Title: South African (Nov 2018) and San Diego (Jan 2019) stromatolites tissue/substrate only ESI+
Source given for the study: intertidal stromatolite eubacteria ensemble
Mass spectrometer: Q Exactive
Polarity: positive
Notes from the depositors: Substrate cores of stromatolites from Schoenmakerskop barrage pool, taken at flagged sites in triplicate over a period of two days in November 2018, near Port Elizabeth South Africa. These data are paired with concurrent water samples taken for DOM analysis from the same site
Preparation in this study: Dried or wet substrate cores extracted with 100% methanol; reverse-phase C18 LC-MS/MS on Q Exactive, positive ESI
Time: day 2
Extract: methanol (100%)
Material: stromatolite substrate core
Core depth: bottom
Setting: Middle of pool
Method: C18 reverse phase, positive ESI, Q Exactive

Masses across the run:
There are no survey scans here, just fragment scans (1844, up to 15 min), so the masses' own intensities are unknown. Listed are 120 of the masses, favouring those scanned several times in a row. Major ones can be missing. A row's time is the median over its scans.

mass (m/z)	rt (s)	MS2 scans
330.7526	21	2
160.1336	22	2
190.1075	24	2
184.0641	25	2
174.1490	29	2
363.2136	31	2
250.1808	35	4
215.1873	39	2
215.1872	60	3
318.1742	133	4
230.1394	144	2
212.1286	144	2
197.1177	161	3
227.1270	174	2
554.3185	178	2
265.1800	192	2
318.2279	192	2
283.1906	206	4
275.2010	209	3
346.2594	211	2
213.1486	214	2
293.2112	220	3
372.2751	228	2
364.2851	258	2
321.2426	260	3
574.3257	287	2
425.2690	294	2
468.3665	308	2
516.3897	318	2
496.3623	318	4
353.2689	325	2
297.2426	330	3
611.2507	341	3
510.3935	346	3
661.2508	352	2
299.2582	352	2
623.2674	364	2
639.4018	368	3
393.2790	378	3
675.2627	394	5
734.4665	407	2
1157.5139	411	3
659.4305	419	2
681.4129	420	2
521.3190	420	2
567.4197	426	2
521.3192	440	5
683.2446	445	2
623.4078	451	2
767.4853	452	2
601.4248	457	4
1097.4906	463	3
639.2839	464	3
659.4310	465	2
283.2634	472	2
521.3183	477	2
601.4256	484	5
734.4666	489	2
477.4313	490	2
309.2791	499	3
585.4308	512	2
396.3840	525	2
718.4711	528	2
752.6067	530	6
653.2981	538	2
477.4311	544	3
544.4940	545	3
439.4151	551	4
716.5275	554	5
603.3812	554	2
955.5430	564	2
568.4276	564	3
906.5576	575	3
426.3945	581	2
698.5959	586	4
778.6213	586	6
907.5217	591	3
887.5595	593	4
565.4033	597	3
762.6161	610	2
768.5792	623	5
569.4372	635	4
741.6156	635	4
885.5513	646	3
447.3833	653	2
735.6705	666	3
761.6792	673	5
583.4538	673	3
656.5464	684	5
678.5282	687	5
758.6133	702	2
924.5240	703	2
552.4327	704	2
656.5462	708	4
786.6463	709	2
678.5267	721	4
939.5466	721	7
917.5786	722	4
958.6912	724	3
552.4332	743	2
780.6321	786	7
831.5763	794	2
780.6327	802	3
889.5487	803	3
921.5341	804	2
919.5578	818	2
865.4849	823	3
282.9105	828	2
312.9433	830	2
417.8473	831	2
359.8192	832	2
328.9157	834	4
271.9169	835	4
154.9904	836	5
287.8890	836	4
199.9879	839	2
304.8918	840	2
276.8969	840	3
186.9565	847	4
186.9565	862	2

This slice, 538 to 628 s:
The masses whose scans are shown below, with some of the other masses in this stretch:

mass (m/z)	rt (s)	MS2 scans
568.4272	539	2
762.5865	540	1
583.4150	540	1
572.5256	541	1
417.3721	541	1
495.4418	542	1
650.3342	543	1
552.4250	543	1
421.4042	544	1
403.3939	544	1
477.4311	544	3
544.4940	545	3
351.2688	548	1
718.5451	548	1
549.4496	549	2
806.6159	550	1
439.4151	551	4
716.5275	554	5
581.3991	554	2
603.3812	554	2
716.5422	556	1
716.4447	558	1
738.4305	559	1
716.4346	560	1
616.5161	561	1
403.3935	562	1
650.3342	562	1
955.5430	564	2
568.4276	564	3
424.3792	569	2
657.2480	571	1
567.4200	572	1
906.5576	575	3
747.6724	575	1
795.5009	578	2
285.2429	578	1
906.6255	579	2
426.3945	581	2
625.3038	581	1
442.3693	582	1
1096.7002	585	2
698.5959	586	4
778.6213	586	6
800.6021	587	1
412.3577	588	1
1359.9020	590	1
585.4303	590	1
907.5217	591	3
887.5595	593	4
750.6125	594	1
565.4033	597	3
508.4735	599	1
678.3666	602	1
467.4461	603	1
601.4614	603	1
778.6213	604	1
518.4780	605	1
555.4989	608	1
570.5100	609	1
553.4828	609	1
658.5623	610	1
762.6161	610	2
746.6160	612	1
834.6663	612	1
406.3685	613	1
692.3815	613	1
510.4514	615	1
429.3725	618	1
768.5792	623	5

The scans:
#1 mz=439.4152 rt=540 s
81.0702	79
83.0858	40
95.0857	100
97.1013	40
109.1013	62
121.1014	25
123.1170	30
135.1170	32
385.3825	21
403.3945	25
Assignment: The ion is C28H55O3+.
Peak formulas, by exact mass: 403.3945 C28H51O+ (2 H2O lost); 385.3825 C28H49+ (3 H2O lost); 135.1170 C10H15+; 123.1170 C9H15+; 121.1014 C9H13+; 109.1013 C8H13+; 97.1013 C7H13+; 95.0857 C7H11+; 83.0858 C6H11+; 81.0702 C6H9+

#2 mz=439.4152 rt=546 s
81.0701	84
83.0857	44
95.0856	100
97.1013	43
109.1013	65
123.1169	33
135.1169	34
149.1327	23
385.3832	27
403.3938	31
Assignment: The ion is C28H55O3+.
Peak formulas, by exact mass: 403.3938 C28H51O+ (2 H2O lost); 385.3832 C28H49+ (3 H2O lost); 149.1327 C11H17+; 135.1169 C10H15+; 123.1169 C9H15+; 109.1013 C8H13+; 97.1013 C7H13+; 95.0856 C7H11+; 83.0857 C6H11+; 81.0701 C6H9+

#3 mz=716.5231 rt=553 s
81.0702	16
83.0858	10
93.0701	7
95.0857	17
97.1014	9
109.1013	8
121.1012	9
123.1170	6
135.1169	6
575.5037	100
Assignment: phosphatidylethanolamine; PE 34:2; C39H74NO8P; [M+H]+.
Peak formulas, by exact mass: 575.5037 C37H67O4+; 135.1169 C10H15+; 123.1170 C9H15+; 121.1012 C9H13+; 109.1013 C8H13+; 97.1014 C7H13+; 95.0857 C7H11+; 93.0701 C7H9+; 83.0858 C6H11+; 81.0702 C6H9+

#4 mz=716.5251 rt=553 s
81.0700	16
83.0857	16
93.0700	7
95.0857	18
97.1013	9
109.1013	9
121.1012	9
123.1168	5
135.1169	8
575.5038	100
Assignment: [M+H]+ of PE 34:2, C39H74NO8P (rule-based lipid annotation).
Peak formulas, by exact mass: 575.5038 C37H67O4+; 135.1169 C10H15+; 123.1168 C9H15+; 121.1012 C9H13+; 109.1013 C8H13+; 97.1013 C7H13+; 95.0857 C7H11+; 93.0700 C7H9+; 83.0857 C6H11+; 81.0700 C6H9+

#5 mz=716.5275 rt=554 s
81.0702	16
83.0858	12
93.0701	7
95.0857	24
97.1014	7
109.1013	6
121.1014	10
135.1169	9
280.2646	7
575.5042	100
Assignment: The ion is C39H75NO8P+. Likely class: Glycerophospholipids.
Peak formulas, by exact mass: 575.5042 C37H67O4+; 280.2646 C18H34NO+; 135.1169 C10H15+; 121.1014 C9H13+; 109.1013 C8H13+; 97.1014 C7H13+; 95.0857 C7H11+; 93.0701 C7H9+; 83.0858 C6H11+; 81.0702 C6H9+

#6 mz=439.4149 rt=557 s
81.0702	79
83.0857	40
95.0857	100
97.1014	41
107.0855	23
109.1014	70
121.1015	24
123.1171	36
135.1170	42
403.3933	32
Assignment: The ion is C28H55O3+.
Peak formulas, by exact mass: 403.3933 C28H51O+ (2 H2O lost); 135.1170 C10H15+; 123.1171 C9H15+; 121.1015 C9H13+; 109.1014 C8H13+; 107.0855 C8H11+; 97.1014 C7H13+; 95.0857 C7H11+; 83.0857 C6H11+; 81.0702 C6H9+

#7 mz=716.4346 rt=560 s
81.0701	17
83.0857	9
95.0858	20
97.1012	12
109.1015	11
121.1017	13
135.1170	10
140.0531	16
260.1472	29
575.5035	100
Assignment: Low-mass fragments fit 135.1170 C10H15+, 121.1017 C9H13+, 109.1015 C8H13+, 97.1012 C7H13+, 95.0858 C7H11+, 83.0857 C6H11+, 81.0701 C6H9+.

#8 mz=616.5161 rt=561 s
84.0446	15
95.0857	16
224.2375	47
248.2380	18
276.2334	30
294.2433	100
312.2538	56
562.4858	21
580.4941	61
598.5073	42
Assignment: Ion C35H70NO7+, likely [M+H]+ of C35H69NO7; structure open.
Peak formulas, by exact mass: 598.5073 C35H68NO6+ (H2O lost); 580.4941 C35H66NO5+ (2 H2O lost); 562.4858 C35H64NO4+ (3 H2O lost); 312.2538 C18H34NO3+; 294.2433 C18H32NO2+; 276.2334 C18H30NO+; 248.2380 C17H30N+; 224.2375 C15H30N+; 95.0857 C7H11+; 84.0446 C4H6NO+

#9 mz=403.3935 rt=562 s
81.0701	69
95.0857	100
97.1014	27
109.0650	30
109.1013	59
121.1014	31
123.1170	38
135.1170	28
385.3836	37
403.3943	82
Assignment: The ion is C28H51O+.
Peak formulas, by exact mass: 403.3943 C28H51O+ precursor; 385.3836 C28H49+ (H2O lost); 135.1170 C10H15+; 123.1170 C9H15+; 121.1014 C9H13+; 109.1013 C8H13+; 109.0650 C7H9O+; 97.1014 C7H13+; 95.0857 C7H11+; 81.0701 C6H9+

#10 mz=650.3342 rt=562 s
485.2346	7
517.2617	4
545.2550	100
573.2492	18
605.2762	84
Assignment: Ion C38H44N5O5+, likely [M+H]+ of C38H43N5O5; structure open. Likely class: Tetrapyrroles and derivatives.
Peak formulas, by exact mass: 605.2762 C36H37N4O5+ (C2H7N lost); 573.2492 C35H33N4O4+; 545.2550 C34H33N4O3+; 517.2617 C33H33N4O2+

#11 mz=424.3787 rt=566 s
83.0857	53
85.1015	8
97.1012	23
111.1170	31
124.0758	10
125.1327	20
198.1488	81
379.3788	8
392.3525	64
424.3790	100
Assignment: The ion is C26H50NO3+.
Peak formulas, by exact mass: 424.3790 C26H50NO3+ precursor; 392.3525 C25H46NO2+ (CH4O lost); 198.1488 C11H20NO2+; 125.1327 C9H17+; 124.0758 C7H10NO+; 111.1170 C8H15+; 97.1012 C7H13+; 85.1015 C6H13+; 83.0857 C6H11+

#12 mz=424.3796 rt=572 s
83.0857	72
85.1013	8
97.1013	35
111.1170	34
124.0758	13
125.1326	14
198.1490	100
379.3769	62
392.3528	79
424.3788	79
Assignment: The ion is C26H50NO3+.
Peak formulas, by exact mass: 424.3788 C26H50NO3+ precursor; 392.3528 C25H46NO2+ (CH4O lost); 198.1490 C11H20NO2+; 125.1326 C9H17+; 124.0758 C7H10NO+; 111.1170 C8H15+; 97.1013 C7H13+; 85.1013 C6H13+; 83.0857 C6H11+

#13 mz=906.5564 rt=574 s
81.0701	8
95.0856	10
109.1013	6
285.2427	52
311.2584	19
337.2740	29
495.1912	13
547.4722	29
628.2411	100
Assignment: Low-mass fragments fit 109.1013 C8H13+, 95.0856 C7H11+, 81.0701 C6H9+.

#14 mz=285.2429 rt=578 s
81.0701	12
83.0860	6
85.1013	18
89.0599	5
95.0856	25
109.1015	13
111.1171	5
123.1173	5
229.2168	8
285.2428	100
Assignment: The ion is C17H33O3+.
Peak formulas, by exact mass: 285.2428 C17H33O3+ precursor; 229.2168 C14H29O2+ (C3H4O lost); 123.1173 C9H15+; 111.1171 C8H15+; 109.1015 C8H13+; 95.0856 C7H11+; 85.1013 C6H13+; 83.0860 C6H11+; 81.0701 C6H9+

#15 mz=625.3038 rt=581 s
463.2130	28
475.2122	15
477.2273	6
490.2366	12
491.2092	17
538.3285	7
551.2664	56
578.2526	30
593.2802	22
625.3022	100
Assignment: Ion C36H41N4O6+, likely [M+H]+ of C36H40N4O6; structure open. Likely class: Tetrapyrroles and derivatives.
Possible structures for C36H40N4O6 [M+H]+ (probability): CCC1c2cc3[nH]c4c(c3C)C(=O)C(C(=O)OC)c4c3nc(cc4[nH]c(cc(n2)C1C)c(C(C)=O)c4C)C(C)C3CCC(=O)OC (27%); COC(=O)CCc1c2[nH]c(c1C)C=c1[nH]c(c(C)c1C(C)=O)=Cc1[nH]c(c(C)c1C(C)=O)C=c1[nH]c(c(CCC(=O)OC)c1C)=C2 (14%); COC(=O)CCC1=C(C)c2cc3[nH]c(cc3C)cc3[nH]c(cc4nc(cc1n2)C(CCC(=O)OC)=C4C)c(CCC(=O)OC)c3C (11%); other (48%)
Peak formulas, by exact mass: 625.3022 C36H41N4O6+ precursor; 551.2664 C33H35N4O4+ (C3H6O2 lost); 491.2092 C30H27N4O3+

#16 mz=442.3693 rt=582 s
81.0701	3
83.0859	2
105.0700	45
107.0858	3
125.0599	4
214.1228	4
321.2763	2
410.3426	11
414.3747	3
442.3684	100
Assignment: Tentative composition C29H48NO2+.
Peak formulas, by exact mass: 442.3684 C29H48NO2+ precursor; 414.3747 C28H48NO+ (CO lost); 410.3426 C28H44NO+ (CH4O lost); 214.1228 C14H16NO+; 125.0599 C7H9O2+; 107.0858 C8H11+; 105.0700 C8H9+; 83.0859 C6H11+; 81.0701 C6H9+

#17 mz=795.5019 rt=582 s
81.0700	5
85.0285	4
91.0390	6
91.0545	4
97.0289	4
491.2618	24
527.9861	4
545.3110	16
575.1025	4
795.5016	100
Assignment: Low-mass fragments fit 97.0289 C5H5O2+, 91.0545 C7H7+, 91.0390 C3H7O3+, 85.0285 C4H5O2+, 81.0700 C6H9+. Commonly read as 91.0545 (benzyl or tropylium), though other structures fit.

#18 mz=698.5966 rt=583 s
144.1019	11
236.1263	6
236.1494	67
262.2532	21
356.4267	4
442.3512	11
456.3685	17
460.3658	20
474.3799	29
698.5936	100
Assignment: [M+H]+ of DGTS 31:0, C41H79NO7 (rule-based lipid annotation).
Peak formulas, by exact mass: 698.5936 C41H80NO7+ precursor; 474.3799 C26H52NO6+; 460.3658 C25H50NO6+; 456.3685 C26H50NO5+; 442.3512 C25H48NO5+; 262.2532 C18H32N+; 236.1494 C10H22NO5+; 144.1019 C7H14NO2+

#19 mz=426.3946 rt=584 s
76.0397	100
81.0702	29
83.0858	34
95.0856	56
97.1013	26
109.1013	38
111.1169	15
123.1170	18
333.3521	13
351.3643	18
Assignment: Ion C26H52NO3+, likely [M+H]+ of C26H51NO3; structure open.
Peak formulas, by exact mass: 351.3643 C24H47O+ (C2H5NO2 lost); 333.3521 C24H45+ (C2H7NO3 lost); 123.1170 C9H15+; 111.1169 C8H15+; 109.1013 C8H13+; 97.1013 C7H13+; 95.0856 C7H11+; 83.0858 C6H11+; 81.0702 C6H9+; 76.0397 C2H6NO2+

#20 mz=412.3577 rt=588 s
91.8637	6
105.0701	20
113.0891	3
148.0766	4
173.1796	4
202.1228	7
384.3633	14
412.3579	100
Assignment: The ion is C28H46NO+.
Peak formulas, by exact mass: 412.3579 C28H46NO+ precursor; 384.3633 C27H46N+ (CO lost); 202.1228 C13H16NO+; 148.0766 C9H10NO+; 105.0701 C8H9+

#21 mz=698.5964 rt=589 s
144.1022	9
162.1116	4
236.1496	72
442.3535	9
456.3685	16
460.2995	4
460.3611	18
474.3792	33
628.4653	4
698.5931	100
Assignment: DGTS or DGTA betaine lipid; DGTS 31:0; C41H79NO7; [M+H]+.
Peak formulas, by exact mass: 698.5931 C41H80NO7+ precursor; 474.3792 C26H52NO6+; 456.3685 C26H50NO5+; 442.3535 C25H48NO5+; 236.1496 C10H22NO5+; 144.1022 C7H14NO2+

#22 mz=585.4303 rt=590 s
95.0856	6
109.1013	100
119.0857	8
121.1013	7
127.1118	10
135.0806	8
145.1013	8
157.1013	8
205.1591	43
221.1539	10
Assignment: The ion is C40H57O3+. Likely class: Prenol lipids.
Peak formulas, by exact mass: 221.1539 C14H21O2+; 205.1591 C14H21O+; 157.1013 C12H13+; 145.1013 C11H13+; 135.0806 C9H11O+; 127.1118 C8H15O+; 121.1013 C9H13+; 119.0857 C9H11+; 109.1013 C8H13+; 95.0856 C7H11+

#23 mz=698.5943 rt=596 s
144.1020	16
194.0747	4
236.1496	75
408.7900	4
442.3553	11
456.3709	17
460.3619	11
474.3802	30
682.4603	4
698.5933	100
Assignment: DGTS or DGTA betaine lipid; DGTS 31:0; C41H79NO7; [M+H]+. Sum composition; the individual chains are not resolved.
Peak formulas, by exact mass: 698.5933 C41H80NO7+ precursor; 474.3802 C26H52NO6+; 460.3619 C25H50NO6+; 456.3709 C26H50NO5+; 442.3553 C25H48NO5+; 236.1496 C10H22NO5+; 144.1020 C7H14NO2+

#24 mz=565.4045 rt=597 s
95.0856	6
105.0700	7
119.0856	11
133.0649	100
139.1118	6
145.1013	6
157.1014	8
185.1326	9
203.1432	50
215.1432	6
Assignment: [M+H]+, C40H52O2, CC(C=CC=C(C)C=CC1=C(C)C(=O)CCC1(C)C)=CC=CC=C(C)C=CC=C(C)C=CC1=C(C)C(=O)CCC1(C)C, Canthaxanthin (Euglenanone) [level 2]. (Lipids and lipid-like molecules / Prenol lipids).
Peak formulas, by exact mass: 215.1432 C15H19O+; 203.1432 C14H19O+; 185.1326 C14H17+; 157.1014 C12H13+; 145.1013 C11H13+; 139.1118 C9H15O+; 133.0649 C9H9O+; 119.0856 C9H11+; 105.0700 C8H9+; 95.0856 C7H11+

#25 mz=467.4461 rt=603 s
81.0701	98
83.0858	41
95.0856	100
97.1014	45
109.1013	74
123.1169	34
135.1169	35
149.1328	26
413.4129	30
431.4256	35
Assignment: Ion C30H59O3+, likely [M+H]+ of C30H58O3; structure open. Likely class: Fatty Acyls.
Peak formulas, by exact mass: 431.4256 C30H55O+ (2 H2O lost); 413.4129 C30H53+ (3 H2O lost); 149.1328 C11H17+; 135.1169 C10H15+; 123.1169 C9H15+; 109.1013 C8H13+; 97.1014 C7H13+; 95.0856 C7H11+; 83.0858 C6H11+; 81.0701 C6H9+

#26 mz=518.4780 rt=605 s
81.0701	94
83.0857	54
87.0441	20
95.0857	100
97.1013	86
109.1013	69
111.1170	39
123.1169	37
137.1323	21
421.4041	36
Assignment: Ion C30H64NO5+, likely [M+NH4]+ of C30H60O5; structure open.
Peak formulas, by exact mass: 421.4041 C28H53O2+; 137.1323 C10H17+; 123.1169 C9H15+; 111.1170 C8H15+; 109.1013 C8H13+; 97.1013 C7H13+; 95.0857 C7H11+; 87.0441 C4H7O2+; 83.0857 C6H11+; 81.0701 C6H9+

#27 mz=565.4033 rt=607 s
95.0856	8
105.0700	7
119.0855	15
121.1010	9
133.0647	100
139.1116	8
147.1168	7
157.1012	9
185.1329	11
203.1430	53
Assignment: [M+H]+ of Canthaxanthin (Euglenanone) (C40H52O2); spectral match. CC(C=CC=C(C)C=CC1=C(C)C(=O)CCC1(C)C)=CC=CC=C(C)C=CC=C(C)C=CC1=C(C)C(=O)CCC1(C)C. (Prenol lipids).
Peak formulas, by exact mass: 203.1430 C14H19O+; 185.1329 C14H17+; 157.1012 C12H13+; 147.1168 C11H15+; 139.1116 C9H15O+; 133.0647 C9H9O+; 121.1010 C9H13+; 119.0855 C9H11+; 105.0700 C8H9+; 95.0856 C7H11+

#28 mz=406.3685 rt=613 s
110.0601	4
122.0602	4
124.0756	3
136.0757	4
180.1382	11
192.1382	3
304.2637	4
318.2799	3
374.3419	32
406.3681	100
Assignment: Tentative composition C26H48NO2+.
Possible structures for C26H47NO2 [M+H]+ (probability): methyl 3-icosyl-1H-pyrrole-2-carboxylate, CCCCCCCCCCCCCCCCCCCCc1cc[nH]c1C(=O)OC (10%); CC(C)CCCC(C)C1CCC2C3CCC(=NO)C(C)(CCCO)C3CCC12C (6%); COC1CCC(C2CCC(NC3CCC(C4CCC(OC)CC4)CC3)CC2)CC1 (4%); other (80%)
Peak formulas, by exact mass: 406.3681 C26H48NO2+ precursor; 374.3419 C25H44NO+ (CH4O lost); 318.2799 C21H36NO+ (C5H12O lost); 304.2637 C20H34NO+; 192.1382 C12H18NO+; 180.1382 C11H18NO+; 136.0757 C8H10NO+; 124.0756 C7H10NO+; 122.0602 C7H8NO+; 110.0601 C6H8NO+

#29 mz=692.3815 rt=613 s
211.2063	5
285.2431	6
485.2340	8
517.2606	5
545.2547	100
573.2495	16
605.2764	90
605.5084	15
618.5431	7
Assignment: Tentative composition C41H50N5O5+.
Possible structures for C41H49N5O5 [M+H]+ (probability): C=Cc1c2[nH]c(c1C)C=C1NC(=C3c4[nH]c(c(C)c4C(=O)C3C(=O)OCN)C=c3[nH]c(c(C)c3CC)=C2)C(CCC(=O)OCC=C(C)CC)C1C (10%); other (90%)
Peak formulas, by exact mass: 605.2764 C36H37N4O5+ (C5H13N lost); 573.2495 C37H35NO5+•; 545.2547 C34H33N4O3+; 517.2606 C33H33N4O2+; 285.2431 C17H33O3+; 211.2063 C14H27O+

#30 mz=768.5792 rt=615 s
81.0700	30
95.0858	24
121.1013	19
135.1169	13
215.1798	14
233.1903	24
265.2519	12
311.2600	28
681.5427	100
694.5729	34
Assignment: Low-mass fragments fit 135.1169 C10H15+, 121.1013 C9H13+, 95.0858 C7H11+, 81.0700 C6H9+.

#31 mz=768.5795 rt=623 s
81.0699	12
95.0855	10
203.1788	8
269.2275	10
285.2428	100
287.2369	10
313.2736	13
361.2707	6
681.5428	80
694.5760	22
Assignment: Low-mass fragments fit 95.0855 C7H11+, 81.0699 C6H9+.

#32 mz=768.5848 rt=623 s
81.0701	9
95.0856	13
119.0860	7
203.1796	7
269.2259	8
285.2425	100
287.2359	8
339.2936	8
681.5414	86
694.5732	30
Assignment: Low-mass fragments fit 119.0860 C9H11+, 95.0856 C7H11+, 81.0701 C6H9+.

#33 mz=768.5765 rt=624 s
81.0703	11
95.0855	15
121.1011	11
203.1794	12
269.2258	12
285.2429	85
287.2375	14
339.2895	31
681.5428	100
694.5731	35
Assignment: Low-mass fragments fit 121.1011 C9H13+, 95.0855 C7H11+, 81.0703 C6H9+.

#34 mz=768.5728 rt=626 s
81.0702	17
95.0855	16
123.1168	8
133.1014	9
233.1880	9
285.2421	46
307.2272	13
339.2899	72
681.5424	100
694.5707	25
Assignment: Losses from the precursor: C2H2O3 to 694.5707. Low-mass fragments fit 133.1014 C10H13+, 123.1168 C9H15+, 95.0855 C7H11+, 81.0702 C6H9+.

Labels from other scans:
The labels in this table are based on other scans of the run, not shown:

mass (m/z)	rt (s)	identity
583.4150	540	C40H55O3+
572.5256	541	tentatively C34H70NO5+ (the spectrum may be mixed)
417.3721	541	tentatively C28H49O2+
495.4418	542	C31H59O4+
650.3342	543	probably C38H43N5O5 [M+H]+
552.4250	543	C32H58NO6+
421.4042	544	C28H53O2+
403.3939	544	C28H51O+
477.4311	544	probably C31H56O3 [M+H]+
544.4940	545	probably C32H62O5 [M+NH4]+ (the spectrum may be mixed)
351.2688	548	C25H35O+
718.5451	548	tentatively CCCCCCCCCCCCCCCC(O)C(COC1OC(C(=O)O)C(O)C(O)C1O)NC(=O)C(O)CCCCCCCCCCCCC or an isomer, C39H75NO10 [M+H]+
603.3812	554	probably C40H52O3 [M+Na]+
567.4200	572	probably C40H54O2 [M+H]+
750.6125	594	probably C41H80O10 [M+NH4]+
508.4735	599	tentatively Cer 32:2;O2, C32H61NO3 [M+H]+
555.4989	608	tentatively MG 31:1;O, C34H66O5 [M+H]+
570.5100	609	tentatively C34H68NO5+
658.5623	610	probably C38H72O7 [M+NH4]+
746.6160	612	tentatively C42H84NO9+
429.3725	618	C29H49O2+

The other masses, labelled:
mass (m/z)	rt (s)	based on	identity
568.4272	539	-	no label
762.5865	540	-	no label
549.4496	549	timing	probably [M+Na]+ of the molecule that gives 544.4940 (C32H62O5)
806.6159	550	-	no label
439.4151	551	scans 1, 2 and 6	C28H55O3+
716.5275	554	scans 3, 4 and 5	PE 34:2, C39H74NO8P [M+H]+
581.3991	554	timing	probably [M+H]+ of the molecule that gives 603.3812 (C40H52O3)
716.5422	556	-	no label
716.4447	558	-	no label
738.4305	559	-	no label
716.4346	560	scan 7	no label
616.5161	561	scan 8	probably C35H69NO7 [M+H]+
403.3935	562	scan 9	C28H51O+
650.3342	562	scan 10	probably C38H43N5O5 [M+H]+
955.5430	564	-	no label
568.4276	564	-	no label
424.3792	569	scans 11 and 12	C26H50NO3+
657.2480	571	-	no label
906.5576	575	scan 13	no label
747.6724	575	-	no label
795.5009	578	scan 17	no label
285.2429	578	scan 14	C17H33O3+
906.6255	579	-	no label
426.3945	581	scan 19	probably C26H51NO3 [M+H]+
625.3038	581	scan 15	probably C36H40N4O6 [M+H]+
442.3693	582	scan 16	tentatively C29H48NO2+
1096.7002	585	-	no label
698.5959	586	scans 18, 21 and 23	DGTS 31:0, C41H79NO7 [M+H]+
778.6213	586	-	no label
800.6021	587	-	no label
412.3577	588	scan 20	C28H46NO+
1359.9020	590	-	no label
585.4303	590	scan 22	C40H57O3+
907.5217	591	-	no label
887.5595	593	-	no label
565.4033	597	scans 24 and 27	putatively Canthaxanthin (Euglenanone), C40H52O2 [M+H]+
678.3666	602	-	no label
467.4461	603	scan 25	probably C30H58O3 [M+H]+
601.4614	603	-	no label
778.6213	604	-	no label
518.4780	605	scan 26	probably C30H60O5 [M+NH4]+
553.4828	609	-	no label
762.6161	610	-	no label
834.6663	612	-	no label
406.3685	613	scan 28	tentatively C26H48NO2+
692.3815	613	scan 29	tentatively C41H50N5O5+
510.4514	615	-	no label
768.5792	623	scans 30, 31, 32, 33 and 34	no label

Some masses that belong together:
- At 545 s, 2 masses probably come from one molecule, C32H62O5: 544.4940 [M+NH4]+ and 549.4496 [M+Na]+.
- At 554 s, 2 masses probably come from one molecule, C40H52O3: 603.3812 [M+Na]+ and 581.3991 [M+H]+.